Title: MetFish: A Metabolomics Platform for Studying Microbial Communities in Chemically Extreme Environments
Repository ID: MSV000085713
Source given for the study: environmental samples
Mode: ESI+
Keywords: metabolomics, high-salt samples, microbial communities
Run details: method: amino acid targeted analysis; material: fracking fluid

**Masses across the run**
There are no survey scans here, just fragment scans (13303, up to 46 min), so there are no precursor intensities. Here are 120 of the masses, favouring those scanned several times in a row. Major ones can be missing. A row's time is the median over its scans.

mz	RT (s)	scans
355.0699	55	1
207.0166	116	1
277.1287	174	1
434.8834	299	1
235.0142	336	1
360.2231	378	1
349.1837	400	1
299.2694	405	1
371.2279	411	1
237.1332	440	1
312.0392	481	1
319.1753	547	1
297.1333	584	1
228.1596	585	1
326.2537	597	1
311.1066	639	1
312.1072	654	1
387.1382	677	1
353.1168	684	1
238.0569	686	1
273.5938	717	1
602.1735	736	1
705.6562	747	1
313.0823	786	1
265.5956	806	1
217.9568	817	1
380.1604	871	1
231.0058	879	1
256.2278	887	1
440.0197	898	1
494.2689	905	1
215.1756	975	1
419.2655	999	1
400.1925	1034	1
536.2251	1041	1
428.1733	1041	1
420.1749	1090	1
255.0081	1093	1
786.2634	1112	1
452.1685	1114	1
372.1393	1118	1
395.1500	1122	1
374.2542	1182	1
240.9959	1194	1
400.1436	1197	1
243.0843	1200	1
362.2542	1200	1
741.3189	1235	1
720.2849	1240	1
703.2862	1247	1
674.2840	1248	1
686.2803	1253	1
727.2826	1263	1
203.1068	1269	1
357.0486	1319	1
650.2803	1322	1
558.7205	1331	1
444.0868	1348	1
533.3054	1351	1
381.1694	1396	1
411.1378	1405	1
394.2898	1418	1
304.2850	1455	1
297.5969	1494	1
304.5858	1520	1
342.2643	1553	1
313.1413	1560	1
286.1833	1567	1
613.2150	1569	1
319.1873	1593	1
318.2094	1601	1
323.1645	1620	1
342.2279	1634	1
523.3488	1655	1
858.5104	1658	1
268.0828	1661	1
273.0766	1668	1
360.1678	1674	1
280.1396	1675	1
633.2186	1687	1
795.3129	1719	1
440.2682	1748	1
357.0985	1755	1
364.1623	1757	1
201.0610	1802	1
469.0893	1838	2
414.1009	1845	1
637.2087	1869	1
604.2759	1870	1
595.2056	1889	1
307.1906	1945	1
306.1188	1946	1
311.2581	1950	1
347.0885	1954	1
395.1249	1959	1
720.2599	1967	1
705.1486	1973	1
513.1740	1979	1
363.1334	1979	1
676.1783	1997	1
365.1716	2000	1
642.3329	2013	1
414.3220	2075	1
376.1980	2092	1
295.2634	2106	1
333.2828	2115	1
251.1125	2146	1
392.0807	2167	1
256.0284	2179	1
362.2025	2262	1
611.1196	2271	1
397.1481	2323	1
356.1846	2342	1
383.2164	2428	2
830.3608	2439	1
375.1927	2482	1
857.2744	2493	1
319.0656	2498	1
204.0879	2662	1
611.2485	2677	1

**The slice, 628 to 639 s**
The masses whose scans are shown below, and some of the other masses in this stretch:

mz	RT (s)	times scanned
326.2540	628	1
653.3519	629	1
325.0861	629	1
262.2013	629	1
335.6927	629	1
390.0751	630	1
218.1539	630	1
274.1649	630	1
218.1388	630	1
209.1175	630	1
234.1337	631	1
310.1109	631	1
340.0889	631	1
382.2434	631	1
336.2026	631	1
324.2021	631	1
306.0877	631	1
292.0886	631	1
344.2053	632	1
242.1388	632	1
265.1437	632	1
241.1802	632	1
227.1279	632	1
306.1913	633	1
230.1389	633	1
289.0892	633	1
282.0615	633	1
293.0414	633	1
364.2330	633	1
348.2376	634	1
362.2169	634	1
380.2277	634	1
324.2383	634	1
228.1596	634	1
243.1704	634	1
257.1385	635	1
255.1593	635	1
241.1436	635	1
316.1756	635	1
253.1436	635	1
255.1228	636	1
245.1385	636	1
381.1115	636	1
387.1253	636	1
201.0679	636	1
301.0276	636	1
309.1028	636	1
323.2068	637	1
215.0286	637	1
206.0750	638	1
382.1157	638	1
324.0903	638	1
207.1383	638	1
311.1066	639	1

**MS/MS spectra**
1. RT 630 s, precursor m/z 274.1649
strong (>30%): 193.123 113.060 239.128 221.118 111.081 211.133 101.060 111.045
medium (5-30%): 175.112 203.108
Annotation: Composition C13H24NO5+; not identified further.
Peak assignments: 101.060 C5H9O2+ | 111.045 C6H7O2+ | 111.081 C7H11O+ | 113.060 C6H9O2+ | 175.112 C12H15O+ | 193.123 C12H17O2+ | 203.108 C13H15O2+ | 211.133 C12H19O3+ loss of CH5NO2 | 221.118 C13H17O3+ loss of 2 H2O + NH3 | 239.128 C13H19O4+ loss of H2O + NH3

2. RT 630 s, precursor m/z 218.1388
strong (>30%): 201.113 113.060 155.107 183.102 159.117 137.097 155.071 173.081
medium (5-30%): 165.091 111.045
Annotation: Composition C10H20NO4+; not identified further.
Peak assignments: 111.045 C6H7O2+ | 113.060 C6H9O2+ | 137.097 C9H13O+ | 155.071 C8H11O3+ | 155.107 C9H15O2+ loss of CH5NO2 | 165.091 C10H13O2+ loss of 2 H2O + NH3 | 173.081 C8H13O4+ loss of C2H7N | 183.102 C10H15O3+ loss of H2O + NH3 | 201.113 C10H17O4+ loss of NH3

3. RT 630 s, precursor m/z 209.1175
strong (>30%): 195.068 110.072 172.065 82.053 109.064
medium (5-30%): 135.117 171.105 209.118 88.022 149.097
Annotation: Composition C12H17O3+; not identified further.

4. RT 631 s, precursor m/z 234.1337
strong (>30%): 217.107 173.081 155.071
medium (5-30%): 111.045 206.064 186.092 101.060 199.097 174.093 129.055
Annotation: Composition C10H20NO5+; not identified further.
Peak assignments: 101.060 C5H9O2+ | 111.045 C6H7O2+ | 129.055 C6H9O3+ | 155.071 C8H11O3+ | 173.081 C8H13O4+ loss of C2H7NO | 199.097 C10H15O4+ loss of H2O + NH3 | 217.107 C10H17O5+ loss of NH3

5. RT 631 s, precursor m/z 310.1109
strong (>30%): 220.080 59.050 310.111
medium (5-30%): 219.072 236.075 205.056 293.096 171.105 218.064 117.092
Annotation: Tentative composition C15H20NO4S+.
Peak assignments: 59.050 C3H7O+ | 117.092 C6H13O2+ | 205.056 C11H11NOS+• | 218.064 C12H12NOS+ loss of C3H8O3 | 219.072 C12H13NOS+• | 220.080 C12H14NOS+ loss of C3H6O3 | 236.075 C12H14NO2S+ loss of C3H6O2 | 310.111 C15H20NO4S+ precursor

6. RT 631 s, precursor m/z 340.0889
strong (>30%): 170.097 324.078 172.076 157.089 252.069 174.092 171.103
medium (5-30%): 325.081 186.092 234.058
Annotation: Unassigned.

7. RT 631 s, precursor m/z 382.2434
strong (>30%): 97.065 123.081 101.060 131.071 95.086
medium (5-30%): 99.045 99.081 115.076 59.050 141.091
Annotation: Tentative composition C17H36NO8+.
Peak assignments: 59.050 C3H7O+ | 95.086 C7H11+ | 97.065 C6H9O+ | 99.045 C5H7O2+ | 99.081 C6H11O+ | 101.060 C5H9O2+ | 115.076 C6H11O2+ | 123.081 C8H11O+ | 131.071 C6H11O3+ | 141.091 C8H13O2+

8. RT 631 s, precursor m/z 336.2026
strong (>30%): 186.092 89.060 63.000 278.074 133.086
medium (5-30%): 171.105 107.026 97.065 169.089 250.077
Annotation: Tentative composition C15H30NO7+. The call may need more than this one scan. Much of the strong signal is not assigned to this ion.

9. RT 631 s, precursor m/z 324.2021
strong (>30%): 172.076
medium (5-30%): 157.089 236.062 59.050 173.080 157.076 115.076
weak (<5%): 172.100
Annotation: Tentative composition C14H30NO7+. The call may need more than this one scan.
Peak assignments: 59.050 C3H7O+ | 115.076 C6H11O2+ | 157.089 C11H11N+• | 172.076 C11H10NO+

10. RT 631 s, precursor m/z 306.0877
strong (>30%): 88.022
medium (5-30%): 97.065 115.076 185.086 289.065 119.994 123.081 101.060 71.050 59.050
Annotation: Ranked ion formulas (unconfirmed): C12H17N3NaO3S+ 0.11. By mass alone: 123.081 C8H11O+, 115.076 C6H11O2+, 101.060 C5H9O2+, 97.065 C6H9O+, 71.050 C4H7O+, 59.050 C3H7O+.

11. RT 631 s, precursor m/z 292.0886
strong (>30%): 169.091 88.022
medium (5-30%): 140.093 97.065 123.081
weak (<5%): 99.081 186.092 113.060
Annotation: No confident match or formula.

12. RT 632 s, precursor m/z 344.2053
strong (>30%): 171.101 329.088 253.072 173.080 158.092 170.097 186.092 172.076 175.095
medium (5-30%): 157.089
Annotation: No annotation.

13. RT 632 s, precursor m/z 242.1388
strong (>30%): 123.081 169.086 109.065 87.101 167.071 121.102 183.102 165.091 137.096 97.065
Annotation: Tentative composition C12H20NO4+.
Peak assignments: 97.065 C6H9O+ | 109.065 C7H9O+ | 121.102 C9H13+ | 123.081 C8H11O+ | 137.096 C9H13O+ | 165.091 C10H13O2+ loss of C2H7NO2 | 167.071 C9H11O3+ loss of C3H9NO | 169.086 C9H13O3+ loss of C3H7NO | 183.102 C10H15O3+ loss of C2H5NO

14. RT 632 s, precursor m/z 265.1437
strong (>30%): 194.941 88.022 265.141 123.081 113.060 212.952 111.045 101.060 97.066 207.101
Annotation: By mass alone: 123.081 C8H11O+, 113.060 C6H9O2+, 111.045 C6H7O2+, 101.060 C5H9O2+, 97.066 C6H9O+.

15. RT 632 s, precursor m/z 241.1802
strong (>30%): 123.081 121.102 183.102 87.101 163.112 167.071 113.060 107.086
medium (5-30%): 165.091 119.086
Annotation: C14H25O3+; most likely C14H24O3 as [M+H]+. No structure assigned.
Peak assignments: 107.086 C8H11+ | 113.060 C6H9O2+ | 119.086 C9H11+ | 121.102 C9H13+ | 123.081 C8H11O+ | 163.112 C11H15O+ | 183.102 C10H15O3+ loss of C4H10
Structure candidates for C14H24O3 [M+H]+, most likely first: CCC(O)C=C=C1C(C)(C)CC(O)CC1(C)O, p=0.08 | CCC1(CC)OC(=O)C2CCC1(C)OC2(C)C, p=0.05 | other, p=0.87

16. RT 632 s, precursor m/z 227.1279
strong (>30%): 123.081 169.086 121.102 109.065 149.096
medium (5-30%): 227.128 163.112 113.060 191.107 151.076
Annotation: Composition C12H19O4+; not identified further.
Peak assignments: 109.065 C7H9O+ | 113.060 C6H9O2+ | 121.102 C9H13+ | 123.081 C8H11O+ | 149.096 C10H13O+ loss of C2H6O3 | 151.076 C9H11O2+ loss of C3H8O2 | 163.112 C11H15O+ loss of CH2O2 + H2O | 169.086 C9H13O3+ loss of C3H6O | 191.107 C12H15O2+ loss of 2 H2O | 227.128 C12H19O4+ precursor

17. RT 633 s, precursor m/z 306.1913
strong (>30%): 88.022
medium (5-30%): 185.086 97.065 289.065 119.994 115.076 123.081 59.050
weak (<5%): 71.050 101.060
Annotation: Tentative composition C14H28NO6+. Much of the strong signal is not assigned to this ion.

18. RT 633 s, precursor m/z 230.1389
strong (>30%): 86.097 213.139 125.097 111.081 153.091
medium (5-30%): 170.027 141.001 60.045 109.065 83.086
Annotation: Composition C11H20NO4+; not identified further.
Peak assignments: 83.086 C6H11+ | 109.065 C7H9O+ | 111.081 C7H11O+ | 125.097 C8H13O+ | 153.091 C9H13O2+ loss of C2H7NO2

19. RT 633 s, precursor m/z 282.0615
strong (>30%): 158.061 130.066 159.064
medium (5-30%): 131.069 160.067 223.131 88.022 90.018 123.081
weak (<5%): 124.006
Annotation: By mass alone: 123.081 C8H11O+.

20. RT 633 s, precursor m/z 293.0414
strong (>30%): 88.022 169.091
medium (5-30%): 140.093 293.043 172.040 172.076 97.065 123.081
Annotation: By mass alone: 123.081 C8H11O+, 97.065 C6H9O+.

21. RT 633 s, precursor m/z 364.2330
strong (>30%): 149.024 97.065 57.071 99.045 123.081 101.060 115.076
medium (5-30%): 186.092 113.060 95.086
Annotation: Composition C17H34NO7+; not identified further.
Peak assignments: 57.071 C4H9+ | 95.086 C7H11+ | 97.065 C6H9O+ | 99.045 C5H7O2+ | 101.060 C5H9O2+ | 113.060 C6H9O2+ | 115.076 C6H11O2+ | 123.081 C8H11O+ | 149.024 C8H5O3+ | 186.092 C12H12NO+

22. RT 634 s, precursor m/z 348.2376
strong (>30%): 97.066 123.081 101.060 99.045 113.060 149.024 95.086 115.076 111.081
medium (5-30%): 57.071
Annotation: Ranked ion formulas (unconfirmed): C17H34NO6+ 0.52. Under C17H34NO6+: assigned ions: 149.024 C8H5O3+, 123.081 C8H11O+, 115.076 C6H11O2+, 113.060 C6H9O2+, 111.081 C7H11O+, 101.060 C5H9O2+, 99.045 C5H7O2+, 97.066 C6H9O+, 95.086 C7H11+, 57.071 C4H9+.

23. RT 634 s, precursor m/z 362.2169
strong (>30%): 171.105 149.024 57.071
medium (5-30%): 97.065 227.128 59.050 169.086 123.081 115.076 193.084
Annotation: Tentative composition C17H32NO7+.
Peak assignments: 57.071 C4H9+ | 59.050 C3H7O+ | 97.065 C6H9O+ | 115.076 C6H11O2+ | 123.081 C8H11O+ | 149.024 C8H5O3+ | 169.086 C9H13O3+ | 227.128 C12H19O4+

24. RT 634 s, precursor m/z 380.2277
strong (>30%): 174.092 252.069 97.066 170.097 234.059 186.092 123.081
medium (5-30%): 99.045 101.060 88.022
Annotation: Tentative composition C17H34NO8+.
Peak assignments: 97.066 C6H9O+ | 99.045 C5H7O2+ | 101.060 C5H9O2+ | 123.081 C8H11O+ | 186.092 C12H12NO+

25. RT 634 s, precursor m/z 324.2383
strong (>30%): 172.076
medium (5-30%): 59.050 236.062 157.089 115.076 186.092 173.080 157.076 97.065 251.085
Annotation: Ranked ion formulas (unconfirmed): C15H34NO6+ 0.26. By mass alone: 115.076 C6H11O2+, 97.065 C6H9O+, 59.050 C3H7O+.

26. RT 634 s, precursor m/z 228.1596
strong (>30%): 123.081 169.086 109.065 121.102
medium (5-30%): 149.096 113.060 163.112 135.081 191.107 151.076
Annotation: C12H22NO3+; most likely C12H18O3 as [M+NH4]+. No structure assigned.
Peak assignments: 109.065 C7H9O+ | 113.060 C6H9O2+ | 121.102 C9H13+ | 123.081 C8H11O+ | 135.081 C9H11O+ | 149.096 C10H13O+ | 151.076 C9H11O2+ | 163.112 C11H15O+ | 169.086 C9H13O3+ loss of C3H9N

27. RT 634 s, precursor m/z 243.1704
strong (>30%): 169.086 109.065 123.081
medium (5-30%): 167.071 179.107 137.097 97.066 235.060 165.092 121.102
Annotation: Ranked ion formulas (unconfirmed): C12H23N2O3+ 0.52. If right, neutral C12H22N2O3, [M+H]+. Under C12H23N2O3+: fragment formulas: 179.107 C11H15O2+, 169.086 C9H13O3+, 165.092 C10H13O2+, 137.097 C9H13O+, 123.081 C8H11O+, 121.102 C9H13+, 109.065 C7H9O+, 97.066 C6H9O+.

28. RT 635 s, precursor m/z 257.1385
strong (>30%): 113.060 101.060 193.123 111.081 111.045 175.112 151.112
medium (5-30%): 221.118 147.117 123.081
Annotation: C13H21O5+; most likely C13H20O5 as [M+H]+. No structure assigned.
Peak assignments: 101.060 C5H9O2+ | 111.045 C6H7O2+ | 111.081 C7H11O+ | 113.060 C6H9O2+ | 123.081 C8H11O+ | 147.117 C11H15+ | 151.112 C10H15O+ | 175.112 C12H15O+ | 193.123 C12H17O2+ loss of CH2O2 + H2O | 221.118 C13H17O3+ loss of 2 H2O
Structure candidates for C13H20O5 [M+H]+, most likely first: CC1CC(C)(C2OC(=O)C(C)C(O)C2C)OC1=O, p=0.10 | other, p=0.90

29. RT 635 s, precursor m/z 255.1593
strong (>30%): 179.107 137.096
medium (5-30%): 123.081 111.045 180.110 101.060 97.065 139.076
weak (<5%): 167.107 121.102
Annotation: Composition C14H23O4+; not identified further.
Peak assignments: 97.065 C6H9O+ | 101.060 C5H9O2+ | 111.045 C6H7O2+ | 121.102 C9H13+ | 123.081 C8H11O+ | 137.096 C9H13O+ | 139.076 C8H11O2+ | 167.107 C10H15O2+ loss of C4H8O2 | 179.107 C11H15O2+ loss of C3H8O2

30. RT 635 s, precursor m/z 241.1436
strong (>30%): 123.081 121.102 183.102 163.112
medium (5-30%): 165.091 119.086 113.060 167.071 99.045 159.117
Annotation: C13H21O4+; most likely C13H20O4 as [M+H]+. No structure assigned.
Peak assignments: 99.045 C5H7O2+ | 113.060 C6H9O2+ | 119.086 C9H11+ | 121.102 C9H13+ | 123.081 C8H11O+ | 159.117 C12H15+ | 163.112 C11H15O+ loss of C2H6O3 | 165.091 C10H13O2+ loss of C3H8O2 | 167.071 C9H11O3+ loss of C4H10O | 183.102 C10H15O3+ loss of C3H6O

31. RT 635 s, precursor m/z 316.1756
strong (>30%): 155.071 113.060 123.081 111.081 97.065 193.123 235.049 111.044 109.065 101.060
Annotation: Tentative composition C15H26NO6+.
Peak assignments: 97.065 C6H9O+ | 101.060 C5H9O2+ | 109.065 C7H9O+ | 111.044 C6H7O2+ | 111.081 C7H11O+ | 113.060 C6H9O2+ | 123.081 C8H11O+ | 155.071 C8H11O3+ | 193.123 C12H17O2+

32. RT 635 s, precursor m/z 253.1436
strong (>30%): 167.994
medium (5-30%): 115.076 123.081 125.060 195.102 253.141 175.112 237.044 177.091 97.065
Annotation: C14H21O4+; most likely C14H20O4 as [M+H]+. No structure assigned.
Peak assignments: 97.065 C6H9O+ | 115.076 C6H11O2+ | 123.081 C8H11O+ | 125.060 C7H9O2+ | 175.112 C12H15O+ loss of C2H6O3 | 177.091 C11H13O2+ loss of C3H8O2 | 195.102 C11H15O3+ loss of C3H6O

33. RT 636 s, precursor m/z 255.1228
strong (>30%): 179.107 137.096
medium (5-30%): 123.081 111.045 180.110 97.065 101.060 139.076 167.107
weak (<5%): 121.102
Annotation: C13H19O5+; most likely C13H18O5 as [M+H]+. No structure assigned.
Peak assignments: 97.065 C6H9O+ | 101.060 C5H9O2+ | 111.045 C6H7O2+ | 121.102 C9H13+ | 123.081 C8H11O+ | 137.096 C9H13O+ | 139.076 C8H11O2+ | 167.107 C10H15O2+ loss of C3H4O3 | 179.107 C11H15O2+ loss of C2H4O3

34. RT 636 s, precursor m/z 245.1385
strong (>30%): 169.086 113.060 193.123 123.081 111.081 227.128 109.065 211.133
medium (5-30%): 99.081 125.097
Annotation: C12H21O5+; most likely C12H20O5 as [M+H]+. No structure assigned.
Peak assignments: 99.081 C6H11O+ | 109.065 C7H9O+ | 111.081 C7H11O+ | 113.060 C6H9O2+ | 123.081 C8H11O+ | 125.097 C8H13O+ | 169.086 C9H13O3+ loss of C3H8O2 | 227.128 C12H19O4+ loss of H2O

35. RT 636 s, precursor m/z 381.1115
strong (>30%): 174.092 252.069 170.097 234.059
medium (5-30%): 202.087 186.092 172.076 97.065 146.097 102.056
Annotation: [M+H]+ of C17H20N2O6S; best candidate, uncertain: CN(C)c1cccc2c(S(=O)(=O)NC(CCC(=O)O)C(=O)O)cccc12. Likely class: Carboxylic acids and derivatives.
Peak assignments: 97.065 C6H9O+ | 102.056 C4H8NO2+ | 146.097 C10H12N+ | 172.076 C11H10NO+ | 186.092 C12H12NO+ | 202.087 C12H12NO2+ | 234.059 C12H12NO2S+ | 252.069 C12H14NO3S+
Structure candidates for C17H20N2O6S [M+H]+, most likely first: CN(C)c1cccc2c(S(=O)(=O)NC(CCC(=O)O)C(=O)O)cccc12, p=0.54 | other, p=0.46

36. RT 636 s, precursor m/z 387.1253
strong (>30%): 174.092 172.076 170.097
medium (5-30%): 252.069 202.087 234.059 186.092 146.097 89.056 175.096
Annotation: By mass alone: 146.097 C10H12N+.

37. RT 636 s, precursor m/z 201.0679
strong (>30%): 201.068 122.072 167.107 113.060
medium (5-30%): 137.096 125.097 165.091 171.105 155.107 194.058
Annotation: Losses from the precursor: HCl to 165.091. By mass alone: 125.097 C8H13O+, 122.072 C6H8N3+, 113.060 C6H9O2+.

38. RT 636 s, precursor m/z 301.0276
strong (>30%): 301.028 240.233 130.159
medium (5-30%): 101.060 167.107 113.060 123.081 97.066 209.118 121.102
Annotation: By mass alone: 97.066 C6H9O+.

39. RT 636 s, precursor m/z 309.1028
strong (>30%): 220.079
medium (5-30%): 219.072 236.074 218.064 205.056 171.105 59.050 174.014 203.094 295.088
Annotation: Ranked ion formulas (unconfirmed): C13H17N4O3S+ 0.14. By mass alone: 59.050 C3H7O+.

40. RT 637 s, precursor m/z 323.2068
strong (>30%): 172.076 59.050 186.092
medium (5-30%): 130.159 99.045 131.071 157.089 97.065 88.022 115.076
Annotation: Tentative composition C15H31O7+. A better scan would help confirm this. Much of the strong signal is not assigned to this ion.

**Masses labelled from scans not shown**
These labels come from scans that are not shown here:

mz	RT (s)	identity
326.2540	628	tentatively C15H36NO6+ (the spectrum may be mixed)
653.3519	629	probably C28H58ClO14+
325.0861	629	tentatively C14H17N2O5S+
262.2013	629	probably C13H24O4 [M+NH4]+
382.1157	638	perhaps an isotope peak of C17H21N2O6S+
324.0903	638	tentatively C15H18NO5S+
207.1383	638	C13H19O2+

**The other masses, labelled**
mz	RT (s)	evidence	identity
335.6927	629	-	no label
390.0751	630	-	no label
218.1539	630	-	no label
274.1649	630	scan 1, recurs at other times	C13H24NO5+ (perhaps background, or a peak's tail)
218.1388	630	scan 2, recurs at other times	C10H20NO4+ (perhaps background, or a peak's tail)
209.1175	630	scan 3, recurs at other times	probably C12H17O3+ (perhaps background, or a peak's tail)
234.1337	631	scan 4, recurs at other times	C10H20NO5+ (perhaps background, or a peak's tail)
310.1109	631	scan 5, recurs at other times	tentatively C15H20NO4S+ (perhaps background, or a peak's tail)
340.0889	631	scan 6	no label
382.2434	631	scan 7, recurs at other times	tentatively C17H36NO8+ (perhaps background, or a peak's tail)
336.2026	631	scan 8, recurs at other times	tentatively C15H30NO7+ (the spectrum may be mixed) (perhaps background, or a peak's tail)
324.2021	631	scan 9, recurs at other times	tentatively C14H30NO7+ (perhaps background, or a peak's tail)
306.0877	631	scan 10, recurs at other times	no label (perhaps background, or a peak's tail)
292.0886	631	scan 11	no label
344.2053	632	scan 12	no label
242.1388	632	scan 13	tentatively C12H20NO4+
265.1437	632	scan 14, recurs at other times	no label (perhaps background, or a peak's tail)
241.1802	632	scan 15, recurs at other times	probably C14H24O3 [M+H]+ (perhaps background, or a peak's tail)
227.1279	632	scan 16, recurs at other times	C12H19O4+ (perhaps background, or a peak's tail)
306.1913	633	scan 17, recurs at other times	tentatively C14H28NO6+ (the spectrum may be mixed) (perhaps background, or a peak's tail)
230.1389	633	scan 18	C11H20NO4+
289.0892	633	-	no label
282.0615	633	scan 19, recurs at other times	no label (perhaps background, or a peak's tail)
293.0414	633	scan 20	no label
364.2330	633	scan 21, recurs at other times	C17H34NO7+ (perhaps background, or a peak's tail)
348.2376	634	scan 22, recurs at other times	no label (perhaps background, or a peak's tail)
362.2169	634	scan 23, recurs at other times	tentatively C17H32NO7+ (perhaps background, or a peak's tail)
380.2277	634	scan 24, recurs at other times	tentatively C17H34NO8+ (perhaps background, or a peak's tail)
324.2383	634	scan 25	no label
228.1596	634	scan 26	probably C12H18O3 [M+NH4]+
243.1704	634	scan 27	no label
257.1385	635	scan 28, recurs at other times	probably C13H20O5 [M+H]+ (perhaps background, or a peak's tail)
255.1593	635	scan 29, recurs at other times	C14H23O4+ (perhaps background, or a peak's tail)
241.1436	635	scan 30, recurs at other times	probably C13H20O4 [M+H]+ (perhaps background, or a peak's tail)
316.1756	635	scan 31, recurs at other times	tentatively C15H26NO6+ (perhaps background, or a peak's tail)
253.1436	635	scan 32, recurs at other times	probably C14H20O4 [M+H]+ (perhaps background, or a peak's tail)
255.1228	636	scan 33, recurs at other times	probably C13H18O5 [M+H]+ (perhaps background, or a peak's tail)
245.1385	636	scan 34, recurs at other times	probably C12H20O5 [M+H]+ (perhaps background, or a peak's tail)
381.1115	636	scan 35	tentatively CN(C)c1cccc2c(S(=O)(=O)NC(CCC(=O)O)C(=O)O)cccc12, C17H20N2O6S [M+H]+
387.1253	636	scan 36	no label
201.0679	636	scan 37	no label
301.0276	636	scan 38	no label
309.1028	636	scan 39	no label
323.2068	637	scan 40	tentatively C15H31O7+ (the spectrum may be mixed)
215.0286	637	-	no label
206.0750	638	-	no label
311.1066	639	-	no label